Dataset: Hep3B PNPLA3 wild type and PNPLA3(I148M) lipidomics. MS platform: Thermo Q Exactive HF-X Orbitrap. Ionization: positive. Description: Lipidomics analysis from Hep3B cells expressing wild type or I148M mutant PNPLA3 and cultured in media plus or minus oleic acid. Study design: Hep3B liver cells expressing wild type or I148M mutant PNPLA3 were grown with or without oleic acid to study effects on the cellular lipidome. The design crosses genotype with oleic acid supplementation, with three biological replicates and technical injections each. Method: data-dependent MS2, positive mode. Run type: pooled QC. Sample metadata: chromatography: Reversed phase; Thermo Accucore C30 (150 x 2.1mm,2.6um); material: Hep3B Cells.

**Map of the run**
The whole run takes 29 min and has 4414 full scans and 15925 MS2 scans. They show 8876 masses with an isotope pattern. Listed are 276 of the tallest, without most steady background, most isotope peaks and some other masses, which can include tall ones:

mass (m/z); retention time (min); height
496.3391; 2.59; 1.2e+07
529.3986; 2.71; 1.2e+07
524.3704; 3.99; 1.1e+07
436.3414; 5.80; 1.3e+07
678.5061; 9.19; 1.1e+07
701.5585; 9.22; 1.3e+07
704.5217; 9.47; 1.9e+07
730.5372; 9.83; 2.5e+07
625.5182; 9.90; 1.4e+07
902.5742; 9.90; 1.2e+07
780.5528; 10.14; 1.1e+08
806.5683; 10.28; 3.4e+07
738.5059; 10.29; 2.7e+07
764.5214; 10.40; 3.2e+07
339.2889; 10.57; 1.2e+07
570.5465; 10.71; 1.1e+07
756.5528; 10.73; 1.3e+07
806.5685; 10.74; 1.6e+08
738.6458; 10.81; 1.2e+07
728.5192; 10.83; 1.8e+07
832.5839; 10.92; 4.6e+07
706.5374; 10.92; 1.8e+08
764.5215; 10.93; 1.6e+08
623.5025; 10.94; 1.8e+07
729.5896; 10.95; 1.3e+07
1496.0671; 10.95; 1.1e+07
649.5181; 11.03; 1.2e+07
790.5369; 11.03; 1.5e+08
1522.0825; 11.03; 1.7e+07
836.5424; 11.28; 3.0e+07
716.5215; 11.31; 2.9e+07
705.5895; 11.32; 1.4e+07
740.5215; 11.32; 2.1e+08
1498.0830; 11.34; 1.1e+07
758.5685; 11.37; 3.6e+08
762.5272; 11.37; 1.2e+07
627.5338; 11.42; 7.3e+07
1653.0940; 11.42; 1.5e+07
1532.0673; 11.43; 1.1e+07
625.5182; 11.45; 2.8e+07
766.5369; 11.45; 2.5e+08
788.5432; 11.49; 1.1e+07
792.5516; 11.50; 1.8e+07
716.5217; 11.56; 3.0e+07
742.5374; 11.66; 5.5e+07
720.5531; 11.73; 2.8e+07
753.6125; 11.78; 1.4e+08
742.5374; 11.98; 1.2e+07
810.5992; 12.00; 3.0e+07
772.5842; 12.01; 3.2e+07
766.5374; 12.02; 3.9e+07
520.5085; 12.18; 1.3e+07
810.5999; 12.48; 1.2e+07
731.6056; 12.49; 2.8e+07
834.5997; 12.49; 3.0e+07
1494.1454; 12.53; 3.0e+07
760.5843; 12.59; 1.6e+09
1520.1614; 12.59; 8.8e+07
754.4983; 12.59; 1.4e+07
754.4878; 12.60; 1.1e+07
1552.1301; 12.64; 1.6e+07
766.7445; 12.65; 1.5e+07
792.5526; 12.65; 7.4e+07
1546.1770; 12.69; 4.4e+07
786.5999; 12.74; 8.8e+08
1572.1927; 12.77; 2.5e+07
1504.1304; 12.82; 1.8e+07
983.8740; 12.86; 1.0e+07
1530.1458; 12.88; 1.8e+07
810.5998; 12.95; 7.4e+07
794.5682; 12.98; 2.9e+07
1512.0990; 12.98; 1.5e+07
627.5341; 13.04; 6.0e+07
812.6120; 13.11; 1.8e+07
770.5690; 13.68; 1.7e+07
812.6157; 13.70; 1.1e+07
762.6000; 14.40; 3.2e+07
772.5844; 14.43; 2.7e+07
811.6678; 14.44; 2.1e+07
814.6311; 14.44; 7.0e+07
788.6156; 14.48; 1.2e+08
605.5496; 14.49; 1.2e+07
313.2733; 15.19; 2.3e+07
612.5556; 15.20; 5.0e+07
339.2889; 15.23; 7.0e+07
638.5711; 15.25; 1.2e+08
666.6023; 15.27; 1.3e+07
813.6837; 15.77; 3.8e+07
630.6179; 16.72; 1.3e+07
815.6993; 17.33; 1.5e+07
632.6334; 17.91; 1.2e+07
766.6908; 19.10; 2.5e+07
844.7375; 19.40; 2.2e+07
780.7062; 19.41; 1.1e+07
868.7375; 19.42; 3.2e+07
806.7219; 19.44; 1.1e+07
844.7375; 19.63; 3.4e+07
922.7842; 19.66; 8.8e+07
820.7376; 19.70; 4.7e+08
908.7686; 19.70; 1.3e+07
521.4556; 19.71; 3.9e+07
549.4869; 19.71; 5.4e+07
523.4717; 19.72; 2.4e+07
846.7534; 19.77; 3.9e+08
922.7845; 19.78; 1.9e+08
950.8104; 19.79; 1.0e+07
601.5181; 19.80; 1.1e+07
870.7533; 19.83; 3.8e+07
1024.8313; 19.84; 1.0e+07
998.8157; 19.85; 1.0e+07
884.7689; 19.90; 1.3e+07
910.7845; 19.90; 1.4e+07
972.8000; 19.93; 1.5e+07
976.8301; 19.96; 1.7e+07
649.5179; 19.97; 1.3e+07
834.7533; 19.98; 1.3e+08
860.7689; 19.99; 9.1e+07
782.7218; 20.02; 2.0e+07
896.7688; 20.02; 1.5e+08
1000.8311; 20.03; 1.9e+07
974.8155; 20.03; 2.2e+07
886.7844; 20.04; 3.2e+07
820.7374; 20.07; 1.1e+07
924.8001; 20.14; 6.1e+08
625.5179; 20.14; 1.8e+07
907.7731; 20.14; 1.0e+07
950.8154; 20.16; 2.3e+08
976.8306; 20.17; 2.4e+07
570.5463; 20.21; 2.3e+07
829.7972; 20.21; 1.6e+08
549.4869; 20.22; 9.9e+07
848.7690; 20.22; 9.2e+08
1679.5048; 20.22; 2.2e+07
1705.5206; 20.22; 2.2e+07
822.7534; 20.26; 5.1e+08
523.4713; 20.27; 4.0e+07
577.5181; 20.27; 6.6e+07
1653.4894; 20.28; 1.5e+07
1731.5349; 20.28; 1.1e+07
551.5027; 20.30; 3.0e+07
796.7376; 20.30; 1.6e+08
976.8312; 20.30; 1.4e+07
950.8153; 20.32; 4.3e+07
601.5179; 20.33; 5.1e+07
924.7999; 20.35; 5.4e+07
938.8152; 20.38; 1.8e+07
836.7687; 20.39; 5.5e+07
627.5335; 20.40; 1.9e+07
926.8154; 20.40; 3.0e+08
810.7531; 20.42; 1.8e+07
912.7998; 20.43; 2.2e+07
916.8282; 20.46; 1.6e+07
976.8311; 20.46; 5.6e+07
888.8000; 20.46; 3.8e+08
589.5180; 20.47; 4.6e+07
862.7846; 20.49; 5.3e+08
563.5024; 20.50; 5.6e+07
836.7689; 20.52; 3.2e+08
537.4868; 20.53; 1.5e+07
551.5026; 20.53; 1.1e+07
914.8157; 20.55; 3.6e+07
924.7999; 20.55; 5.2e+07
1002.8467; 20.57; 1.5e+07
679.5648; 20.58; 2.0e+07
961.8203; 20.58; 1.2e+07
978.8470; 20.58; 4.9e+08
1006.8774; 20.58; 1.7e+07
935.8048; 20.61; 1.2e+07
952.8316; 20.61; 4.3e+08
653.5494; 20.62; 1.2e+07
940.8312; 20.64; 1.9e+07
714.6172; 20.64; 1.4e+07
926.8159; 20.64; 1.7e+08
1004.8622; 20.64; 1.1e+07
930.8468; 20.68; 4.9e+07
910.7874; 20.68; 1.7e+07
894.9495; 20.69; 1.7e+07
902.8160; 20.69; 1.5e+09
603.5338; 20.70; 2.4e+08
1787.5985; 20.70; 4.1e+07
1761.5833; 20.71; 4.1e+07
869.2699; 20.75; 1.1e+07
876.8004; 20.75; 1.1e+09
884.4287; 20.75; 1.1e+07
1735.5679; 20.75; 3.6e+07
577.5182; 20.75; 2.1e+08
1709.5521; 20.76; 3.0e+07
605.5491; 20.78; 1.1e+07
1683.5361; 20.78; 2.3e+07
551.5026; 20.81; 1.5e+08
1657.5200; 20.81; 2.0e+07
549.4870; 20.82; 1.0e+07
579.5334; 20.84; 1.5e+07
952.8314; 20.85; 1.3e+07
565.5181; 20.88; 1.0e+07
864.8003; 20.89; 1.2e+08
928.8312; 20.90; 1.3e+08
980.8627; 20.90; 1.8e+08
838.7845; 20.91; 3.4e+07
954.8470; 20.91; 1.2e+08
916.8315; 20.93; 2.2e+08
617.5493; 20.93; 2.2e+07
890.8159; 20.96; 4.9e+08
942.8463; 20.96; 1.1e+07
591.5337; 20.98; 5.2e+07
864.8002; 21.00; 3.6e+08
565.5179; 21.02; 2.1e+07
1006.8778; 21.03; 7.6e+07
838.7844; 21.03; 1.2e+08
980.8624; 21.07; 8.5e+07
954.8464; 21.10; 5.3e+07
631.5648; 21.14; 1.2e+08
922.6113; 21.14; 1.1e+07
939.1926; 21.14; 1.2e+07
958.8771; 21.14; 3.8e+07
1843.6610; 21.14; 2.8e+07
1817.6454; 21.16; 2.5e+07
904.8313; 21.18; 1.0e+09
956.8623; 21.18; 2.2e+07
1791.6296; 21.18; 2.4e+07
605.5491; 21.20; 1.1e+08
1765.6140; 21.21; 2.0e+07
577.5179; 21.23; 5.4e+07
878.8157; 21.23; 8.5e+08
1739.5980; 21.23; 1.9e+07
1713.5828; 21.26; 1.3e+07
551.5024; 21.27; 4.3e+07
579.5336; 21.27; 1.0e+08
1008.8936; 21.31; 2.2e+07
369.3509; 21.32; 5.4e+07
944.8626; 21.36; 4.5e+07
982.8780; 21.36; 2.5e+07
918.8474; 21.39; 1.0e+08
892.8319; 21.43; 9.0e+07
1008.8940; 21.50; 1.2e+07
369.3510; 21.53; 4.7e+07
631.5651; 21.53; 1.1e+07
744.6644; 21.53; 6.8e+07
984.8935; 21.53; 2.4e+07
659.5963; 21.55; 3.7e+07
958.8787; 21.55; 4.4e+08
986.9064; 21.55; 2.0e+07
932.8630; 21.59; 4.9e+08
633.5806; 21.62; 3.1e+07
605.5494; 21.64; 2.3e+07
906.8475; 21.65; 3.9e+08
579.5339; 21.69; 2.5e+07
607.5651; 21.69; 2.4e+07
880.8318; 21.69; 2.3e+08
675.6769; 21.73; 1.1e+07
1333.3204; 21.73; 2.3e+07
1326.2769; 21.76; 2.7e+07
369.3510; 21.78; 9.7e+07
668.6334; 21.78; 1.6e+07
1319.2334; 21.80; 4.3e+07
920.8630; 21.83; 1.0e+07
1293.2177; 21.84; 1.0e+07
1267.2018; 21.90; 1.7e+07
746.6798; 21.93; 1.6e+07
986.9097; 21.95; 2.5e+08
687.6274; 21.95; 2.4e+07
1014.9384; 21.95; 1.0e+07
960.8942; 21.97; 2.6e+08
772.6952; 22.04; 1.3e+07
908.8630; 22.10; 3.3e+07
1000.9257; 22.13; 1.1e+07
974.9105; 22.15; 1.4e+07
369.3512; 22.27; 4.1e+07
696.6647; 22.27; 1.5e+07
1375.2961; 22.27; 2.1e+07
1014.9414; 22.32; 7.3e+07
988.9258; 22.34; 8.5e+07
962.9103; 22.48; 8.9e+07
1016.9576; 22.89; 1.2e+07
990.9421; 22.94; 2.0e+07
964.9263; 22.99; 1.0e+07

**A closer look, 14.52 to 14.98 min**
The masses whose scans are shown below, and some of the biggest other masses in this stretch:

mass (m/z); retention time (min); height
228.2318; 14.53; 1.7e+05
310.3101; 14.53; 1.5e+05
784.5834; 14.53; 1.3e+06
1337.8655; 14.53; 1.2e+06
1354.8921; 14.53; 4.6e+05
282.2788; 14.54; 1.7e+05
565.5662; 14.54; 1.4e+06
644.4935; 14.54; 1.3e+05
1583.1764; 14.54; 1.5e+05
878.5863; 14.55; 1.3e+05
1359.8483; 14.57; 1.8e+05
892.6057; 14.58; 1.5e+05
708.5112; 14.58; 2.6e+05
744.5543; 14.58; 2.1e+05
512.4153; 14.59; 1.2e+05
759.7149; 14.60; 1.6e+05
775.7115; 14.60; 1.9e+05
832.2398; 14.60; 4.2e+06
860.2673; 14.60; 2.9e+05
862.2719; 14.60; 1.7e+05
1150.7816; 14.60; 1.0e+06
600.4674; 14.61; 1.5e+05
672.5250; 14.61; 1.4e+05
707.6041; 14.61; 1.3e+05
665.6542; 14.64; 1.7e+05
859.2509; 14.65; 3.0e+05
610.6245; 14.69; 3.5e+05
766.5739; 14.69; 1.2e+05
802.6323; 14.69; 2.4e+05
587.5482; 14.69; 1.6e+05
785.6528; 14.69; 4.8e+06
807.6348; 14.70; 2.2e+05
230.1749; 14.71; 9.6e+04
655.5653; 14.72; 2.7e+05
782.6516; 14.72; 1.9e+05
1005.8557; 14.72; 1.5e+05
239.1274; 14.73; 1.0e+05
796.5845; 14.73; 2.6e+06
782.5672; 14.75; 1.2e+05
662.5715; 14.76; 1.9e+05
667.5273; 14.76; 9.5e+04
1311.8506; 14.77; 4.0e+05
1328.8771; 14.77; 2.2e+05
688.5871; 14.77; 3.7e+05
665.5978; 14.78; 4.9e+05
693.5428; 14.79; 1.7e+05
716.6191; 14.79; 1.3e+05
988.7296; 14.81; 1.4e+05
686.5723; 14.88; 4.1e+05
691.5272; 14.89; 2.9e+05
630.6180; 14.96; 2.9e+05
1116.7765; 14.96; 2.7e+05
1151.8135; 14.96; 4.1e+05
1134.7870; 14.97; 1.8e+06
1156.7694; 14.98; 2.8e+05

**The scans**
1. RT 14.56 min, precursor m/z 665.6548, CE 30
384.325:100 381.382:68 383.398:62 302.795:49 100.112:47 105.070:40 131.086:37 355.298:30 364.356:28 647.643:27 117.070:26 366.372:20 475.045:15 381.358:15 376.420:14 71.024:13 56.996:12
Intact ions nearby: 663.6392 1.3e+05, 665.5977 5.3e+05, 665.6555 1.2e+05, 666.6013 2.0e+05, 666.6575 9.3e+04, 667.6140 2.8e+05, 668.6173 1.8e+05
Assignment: Ion formula probably C42H85N2O3+. The call may need more than this one scan. The spectrum may be mixed.

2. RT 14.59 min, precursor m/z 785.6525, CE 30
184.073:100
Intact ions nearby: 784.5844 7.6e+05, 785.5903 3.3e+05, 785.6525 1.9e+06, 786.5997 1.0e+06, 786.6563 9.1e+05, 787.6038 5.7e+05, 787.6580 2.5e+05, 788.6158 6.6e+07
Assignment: Lipid SM 40:2;O2 (C45H89N2O6P, [M+H]+); chains and positions are not fixed.
Peaks:
184.073 C5H15NO4P+

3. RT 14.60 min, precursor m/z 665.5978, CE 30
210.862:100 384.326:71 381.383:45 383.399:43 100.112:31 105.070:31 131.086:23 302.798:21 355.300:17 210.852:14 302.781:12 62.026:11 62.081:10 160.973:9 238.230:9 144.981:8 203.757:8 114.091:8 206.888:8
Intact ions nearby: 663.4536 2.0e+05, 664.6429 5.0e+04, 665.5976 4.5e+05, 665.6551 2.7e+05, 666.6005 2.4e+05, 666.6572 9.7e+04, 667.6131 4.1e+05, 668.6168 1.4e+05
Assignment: No annotation.

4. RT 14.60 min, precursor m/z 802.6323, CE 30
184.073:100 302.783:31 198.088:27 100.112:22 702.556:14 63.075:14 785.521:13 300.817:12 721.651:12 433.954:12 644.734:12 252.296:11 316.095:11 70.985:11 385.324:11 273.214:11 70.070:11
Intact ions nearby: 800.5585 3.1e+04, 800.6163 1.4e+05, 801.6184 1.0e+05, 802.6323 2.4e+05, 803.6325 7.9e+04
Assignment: [M+H]+ of PC 37:1, C45H88NO8P (rule-based lipid annotation).
Peaks:
316.095 C13H19NO6P+
198.088 C10H14O4+•
184.073 C5H15NO4P+
100.112 C6H14N+

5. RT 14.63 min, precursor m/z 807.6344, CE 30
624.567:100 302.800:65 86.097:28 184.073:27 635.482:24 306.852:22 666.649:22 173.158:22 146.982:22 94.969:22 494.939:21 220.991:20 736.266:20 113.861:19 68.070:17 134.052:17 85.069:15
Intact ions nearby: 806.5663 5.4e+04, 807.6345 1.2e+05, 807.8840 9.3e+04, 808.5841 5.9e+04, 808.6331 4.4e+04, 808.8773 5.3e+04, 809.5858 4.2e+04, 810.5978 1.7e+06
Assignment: Comes out with scan 2, and together they fit one molecule, C45H89N2O6P, as [M+H]+ there and [M+Na]+ here. That would make the ion C45H89N2NaO6P+.

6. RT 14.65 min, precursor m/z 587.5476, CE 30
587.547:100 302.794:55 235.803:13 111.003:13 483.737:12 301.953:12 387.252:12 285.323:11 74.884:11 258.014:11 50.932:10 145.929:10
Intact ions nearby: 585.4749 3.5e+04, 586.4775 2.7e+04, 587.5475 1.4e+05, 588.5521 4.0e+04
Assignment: Ion formula C36H72N2NaO2+; adduct and structure open. Another ion of the same compound would help confirm this. Some main peaks are unassigned, so the spectrum may be mixed.

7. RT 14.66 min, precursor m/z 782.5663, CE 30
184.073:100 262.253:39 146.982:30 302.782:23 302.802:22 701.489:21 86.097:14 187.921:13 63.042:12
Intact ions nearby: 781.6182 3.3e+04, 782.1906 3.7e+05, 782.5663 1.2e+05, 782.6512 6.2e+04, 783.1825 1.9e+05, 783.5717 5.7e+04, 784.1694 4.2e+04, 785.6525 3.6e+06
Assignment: Ion formula probably C42H82NNaO8P+. The spectrum may be mixed.
Peaks:
262.253 C18H32N+
146.982 C2H5NaO4P+
86.097 C5H12N+

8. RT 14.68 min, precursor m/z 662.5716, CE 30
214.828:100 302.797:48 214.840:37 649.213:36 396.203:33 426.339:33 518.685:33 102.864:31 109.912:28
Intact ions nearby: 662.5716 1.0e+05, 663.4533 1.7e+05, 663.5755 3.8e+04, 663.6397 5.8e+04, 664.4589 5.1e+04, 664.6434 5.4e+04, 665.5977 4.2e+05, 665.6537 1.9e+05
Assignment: Reads as inorganic or metal-containing ion.

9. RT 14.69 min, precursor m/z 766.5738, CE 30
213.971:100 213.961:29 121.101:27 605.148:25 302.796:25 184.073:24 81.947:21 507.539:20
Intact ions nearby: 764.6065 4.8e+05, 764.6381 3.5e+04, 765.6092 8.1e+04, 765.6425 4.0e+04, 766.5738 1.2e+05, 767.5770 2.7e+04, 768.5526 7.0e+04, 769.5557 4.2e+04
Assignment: Ion formula probably C44H81NO7P+. Some main peaks are unassigned, so the spectrum may be mixed.

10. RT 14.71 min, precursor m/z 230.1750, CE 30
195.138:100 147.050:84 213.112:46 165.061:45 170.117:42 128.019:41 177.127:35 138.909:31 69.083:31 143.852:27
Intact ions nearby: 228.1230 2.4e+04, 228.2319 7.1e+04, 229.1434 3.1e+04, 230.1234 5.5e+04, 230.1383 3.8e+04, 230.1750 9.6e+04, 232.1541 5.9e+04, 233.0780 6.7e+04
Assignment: Ion formula probably C12H24NO3+. Some main peaks are unassigned, so the spectrum may be mixed.

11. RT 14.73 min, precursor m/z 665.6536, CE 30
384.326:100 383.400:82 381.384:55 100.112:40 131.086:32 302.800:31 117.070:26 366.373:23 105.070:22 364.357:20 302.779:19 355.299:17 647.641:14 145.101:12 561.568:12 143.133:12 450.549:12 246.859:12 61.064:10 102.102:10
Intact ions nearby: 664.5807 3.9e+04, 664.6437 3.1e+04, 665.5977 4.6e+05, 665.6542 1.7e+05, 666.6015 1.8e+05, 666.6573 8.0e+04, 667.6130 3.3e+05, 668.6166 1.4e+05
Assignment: Ion formula probably C42H85N2O3+. The spectrum may be mixed.
Peaks:
383.400 C24H51N2O+
381.384 C24H49N2O+
366.373 C24H48NO+
145.101 C11H13+
131.086 C10H11+
117.070 C9H9+
105.070 C8H9+
100.112 C6H14N+
61.064 C3H9O+
Ranked candidates for C42H84N2O3 [M+H]+:
CCCCCCCCCCCCCCCCCC(=O)NCCCCCCNC(=O)CCCCCCCCCCC(O)CCCCCC (in silico) (15%)
none of these (85%)

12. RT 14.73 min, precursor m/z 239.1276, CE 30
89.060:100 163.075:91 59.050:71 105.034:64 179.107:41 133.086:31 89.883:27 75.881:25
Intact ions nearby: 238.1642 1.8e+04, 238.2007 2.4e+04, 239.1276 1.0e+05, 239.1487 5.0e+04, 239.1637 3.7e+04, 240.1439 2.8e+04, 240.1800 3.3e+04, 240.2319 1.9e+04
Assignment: Likely formula C13H18O4 ([M+H]+, ion C13H19O4+).
Peaks:
179.107 C11H15O2+ (C2H4O2 lost)
163.075 C10H11O2+ (C3H8O2 lost)
133.086 C6H13O3+
105.034 C7H5O+
89.060 C4H9O2+
59.050 C3H7O+
Ranked candidates for C13H18O4 [M+H]+:
2-[2-(2-methoxyethoxy)ethoxy]-1-phenylethanone, COCCOCCOCC(=O)c1ccccc1 (14%)
1-(2-hydroxypropoxy)propan-2-yl benzoate, CC(O)COCC(C)OC(=O)c1ccccc1 (9%)
none of these (77%)

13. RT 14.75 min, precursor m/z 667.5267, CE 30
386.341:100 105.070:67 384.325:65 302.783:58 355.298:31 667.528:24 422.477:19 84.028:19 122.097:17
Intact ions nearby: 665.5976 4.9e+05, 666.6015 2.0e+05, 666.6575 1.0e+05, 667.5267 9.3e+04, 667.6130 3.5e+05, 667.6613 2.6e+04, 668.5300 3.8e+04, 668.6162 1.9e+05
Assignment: Formula candidates: C41H72NaO5+, score 0.15. The spectrum may be mixed.

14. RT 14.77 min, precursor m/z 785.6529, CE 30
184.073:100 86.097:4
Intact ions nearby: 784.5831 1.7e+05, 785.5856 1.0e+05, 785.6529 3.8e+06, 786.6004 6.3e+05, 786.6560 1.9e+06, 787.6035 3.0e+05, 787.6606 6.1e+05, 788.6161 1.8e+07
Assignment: Probably SM 40:2;O2, C45H89N2O6P, as [M+H]+.
Peaks:
184.073 C5H15NO4P+
86.097 C5H12N+

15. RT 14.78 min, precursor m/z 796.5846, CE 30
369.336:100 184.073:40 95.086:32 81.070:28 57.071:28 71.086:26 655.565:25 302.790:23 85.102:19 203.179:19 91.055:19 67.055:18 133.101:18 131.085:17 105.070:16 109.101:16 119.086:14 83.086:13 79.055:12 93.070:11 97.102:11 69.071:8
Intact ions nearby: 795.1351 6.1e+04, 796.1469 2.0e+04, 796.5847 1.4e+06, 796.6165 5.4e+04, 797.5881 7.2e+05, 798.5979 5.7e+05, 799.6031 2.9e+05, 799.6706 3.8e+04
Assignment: Ion formula C45H83NO8P+; adduct and structure open. Class: Glycerophospholipids.
Peaks:
655.565 C43H75O4+
203.179 C15H23+
184.073 C5H15NO4P+
133.101 C10H13+
131.085 C10H11+
119.086 C9H11+
109.101 C8H13+
105.070 C8H9+
97.102 C7H13+
95.086 C7H11+
93.070 C7H9+
91.055 C7H7+
85.102 C6H13+
83.086 C6H11+
81.070 C6H9+
79.055 C6H7+
71.086 C5H11+
69.071 C5H9+
67.055 C5H7+
57.071 C4H9+

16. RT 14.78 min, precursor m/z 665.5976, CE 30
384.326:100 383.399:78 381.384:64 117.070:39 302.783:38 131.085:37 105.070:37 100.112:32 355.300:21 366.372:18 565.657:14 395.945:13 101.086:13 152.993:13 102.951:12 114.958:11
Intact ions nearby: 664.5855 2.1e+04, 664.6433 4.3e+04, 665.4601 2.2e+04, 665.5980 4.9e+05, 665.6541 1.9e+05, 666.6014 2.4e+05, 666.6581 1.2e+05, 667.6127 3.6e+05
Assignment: No confident match or formula.

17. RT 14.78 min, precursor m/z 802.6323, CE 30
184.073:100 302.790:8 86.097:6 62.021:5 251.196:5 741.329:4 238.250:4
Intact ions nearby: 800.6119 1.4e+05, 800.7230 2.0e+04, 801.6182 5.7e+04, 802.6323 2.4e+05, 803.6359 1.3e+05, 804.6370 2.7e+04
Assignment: phosphatidylcholine; PC 37:1; C45H88NO8P; [M+H]+.
Peaks:
184.073 C5H15NO4P+
86.097 C5H12N+

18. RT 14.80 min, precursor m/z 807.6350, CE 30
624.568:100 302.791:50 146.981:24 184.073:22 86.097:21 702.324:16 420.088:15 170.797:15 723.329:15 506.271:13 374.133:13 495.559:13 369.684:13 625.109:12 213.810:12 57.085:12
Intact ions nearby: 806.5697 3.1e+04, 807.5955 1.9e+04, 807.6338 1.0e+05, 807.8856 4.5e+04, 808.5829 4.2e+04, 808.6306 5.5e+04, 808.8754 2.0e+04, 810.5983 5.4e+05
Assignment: This mass peaks at the same time as that of scan 2, and together they fit one molecule, C45H89N2O6P, as [M+H]+ there and [M+Na]+ here. The ion is then C45H89N2NaO6P+.

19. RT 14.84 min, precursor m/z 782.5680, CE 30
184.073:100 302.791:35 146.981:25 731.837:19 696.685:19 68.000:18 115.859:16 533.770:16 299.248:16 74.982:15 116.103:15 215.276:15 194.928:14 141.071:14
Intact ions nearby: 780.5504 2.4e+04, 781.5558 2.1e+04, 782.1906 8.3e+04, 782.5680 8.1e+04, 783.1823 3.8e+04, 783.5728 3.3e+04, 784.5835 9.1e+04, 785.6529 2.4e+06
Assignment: Ion formula C42H82NNaO8P+; adduct and structure open. Another ion of the same compound would help confirm this. The spectrum may be mixed.

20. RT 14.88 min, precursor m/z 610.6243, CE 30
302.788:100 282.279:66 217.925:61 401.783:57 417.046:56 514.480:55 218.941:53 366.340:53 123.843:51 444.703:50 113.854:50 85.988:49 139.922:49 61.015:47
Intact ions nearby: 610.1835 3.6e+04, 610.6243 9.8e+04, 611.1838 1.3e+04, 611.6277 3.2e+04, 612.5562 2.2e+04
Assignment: Reads as inorganic or metal-containing ion.

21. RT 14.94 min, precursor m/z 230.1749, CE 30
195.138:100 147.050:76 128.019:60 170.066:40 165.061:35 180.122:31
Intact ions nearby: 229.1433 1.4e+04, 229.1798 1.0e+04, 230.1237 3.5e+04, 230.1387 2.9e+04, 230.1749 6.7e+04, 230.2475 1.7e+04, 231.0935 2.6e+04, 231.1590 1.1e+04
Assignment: Ion formula probably C12H24NO3+. Some main peaks are unassigned, so the spectrum may be mixed. The spectrum may be mixed.

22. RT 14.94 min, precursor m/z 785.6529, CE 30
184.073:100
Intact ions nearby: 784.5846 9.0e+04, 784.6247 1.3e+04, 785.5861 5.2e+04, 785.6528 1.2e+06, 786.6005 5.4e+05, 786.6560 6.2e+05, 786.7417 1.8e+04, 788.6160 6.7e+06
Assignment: sphingomyelin; SM 40:2;O2; C45H89N2O6P; [M+H]+.
Peaks:
184.073 C5H15NO4P+

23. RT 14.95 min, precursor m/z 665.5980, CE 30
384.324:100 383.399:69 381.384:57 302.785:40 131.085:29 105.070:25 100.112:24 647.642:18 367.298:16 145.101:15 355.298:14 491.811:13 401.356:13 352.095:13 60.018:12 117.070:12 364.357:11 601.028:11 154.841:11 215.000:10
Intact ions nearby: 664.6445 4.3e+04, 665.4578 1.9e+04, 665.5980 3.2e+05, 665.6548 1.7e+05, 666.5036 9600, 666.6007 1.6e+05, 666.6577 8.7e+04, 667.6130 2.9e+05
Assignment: No confident match or formula.

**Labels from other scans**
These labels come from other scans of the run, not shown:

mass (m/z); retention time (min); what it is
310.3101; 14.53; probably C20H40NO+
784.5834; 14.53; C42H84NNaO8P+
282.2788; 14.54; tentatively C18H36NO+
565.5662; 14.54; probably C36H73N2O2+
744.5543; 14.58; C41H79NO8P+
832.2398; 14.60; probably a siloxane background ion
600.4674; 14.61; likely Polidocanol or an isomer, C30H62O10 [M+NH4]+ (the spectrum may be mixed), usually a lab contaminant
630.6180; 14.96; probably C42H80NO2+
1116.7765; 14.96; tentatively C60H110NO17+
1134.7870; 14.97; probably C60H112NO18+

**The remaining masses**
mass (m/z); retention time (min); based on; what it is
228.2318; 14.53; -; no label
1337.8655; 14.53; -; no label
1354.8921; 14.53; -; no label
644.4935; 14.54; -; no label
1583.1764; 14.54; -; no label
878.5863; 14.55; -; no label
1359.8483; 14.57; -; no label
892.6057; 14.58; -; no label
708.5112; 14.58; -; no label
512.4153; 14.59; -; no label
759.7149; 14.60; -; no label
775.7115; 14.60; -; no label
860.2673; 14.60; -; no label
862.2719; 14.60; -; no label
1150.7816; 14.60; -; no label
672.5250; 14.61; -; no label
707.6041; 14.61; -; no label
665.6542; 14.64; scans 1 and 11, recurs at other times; tentatively C42H85N2O3+ (the spectrum may be mixed) (perhaps background, or a peak's tail)
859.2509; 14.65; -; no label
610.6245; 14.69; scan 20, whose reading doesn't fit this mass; no label
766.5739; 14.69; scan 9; tentatively C44H81NO7P+ (the spectrum may be mixed)
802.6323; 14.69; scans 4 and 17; PC 37:1, C45H88NO8P [M+H]+
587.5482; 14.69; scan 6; probably C36H72N2NaO2+ (the spectrum may be mixed)
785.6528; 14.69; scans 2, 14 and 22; SM 40:2;O2, C45H89N2O6P [M+H]+
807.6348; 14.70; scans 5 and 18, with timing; probably [M+Na]+ of the molecule that gives 785.6528 (SM 40:2;O2)
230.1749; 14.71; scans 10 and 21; tentatively C12H24NO3+ (the spectrum may be mixed)
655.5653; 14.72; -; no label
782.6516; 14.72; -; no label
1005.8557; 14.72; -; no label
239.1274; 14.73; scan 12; probably C13H18O4 [M+H]+
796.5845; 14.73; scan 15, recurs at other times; C45H83NO8P+ (perhaps background, or a peak's tail)
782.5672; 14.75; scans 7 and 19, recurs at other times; tentatively C42H82NNaO8P+ (the spectrum may be mixed) (perhaps background, or a peak's tail)
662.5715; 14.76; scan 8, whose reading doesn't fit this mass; no label
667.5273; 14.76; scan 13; no label
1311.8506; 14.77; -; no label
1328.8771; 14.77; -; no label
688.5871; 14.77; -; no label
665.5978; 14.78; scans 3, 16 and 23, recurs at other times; no label (perhaps background, or a peak's tail)
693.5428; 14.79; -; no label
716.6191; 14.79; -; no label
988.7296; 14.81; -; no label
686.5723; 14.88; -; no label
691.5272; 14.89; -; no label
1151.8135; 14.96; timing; probably [M+NH4]+ of the molecule that gives 1134.7870 (C60H111NO18)
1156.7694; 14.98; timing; probably [M+Na]+ of the molecule that gives 1134.7870 (C60H111NO18)

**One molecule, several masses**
- At 14.69 min, 2 masses probably come from one molecule, SM 40:2;O2 (C45H89N2O6P): 785.6528 [M+H]+ and 807.6348 [M+Na]+.
- At 14.97 min, 3 masses probably come from one molecule, C60H111NO18: 1134.7870 [M+H]+, 1156.7694 [M+Na]+ and 1151.8135 [M+NH4]+.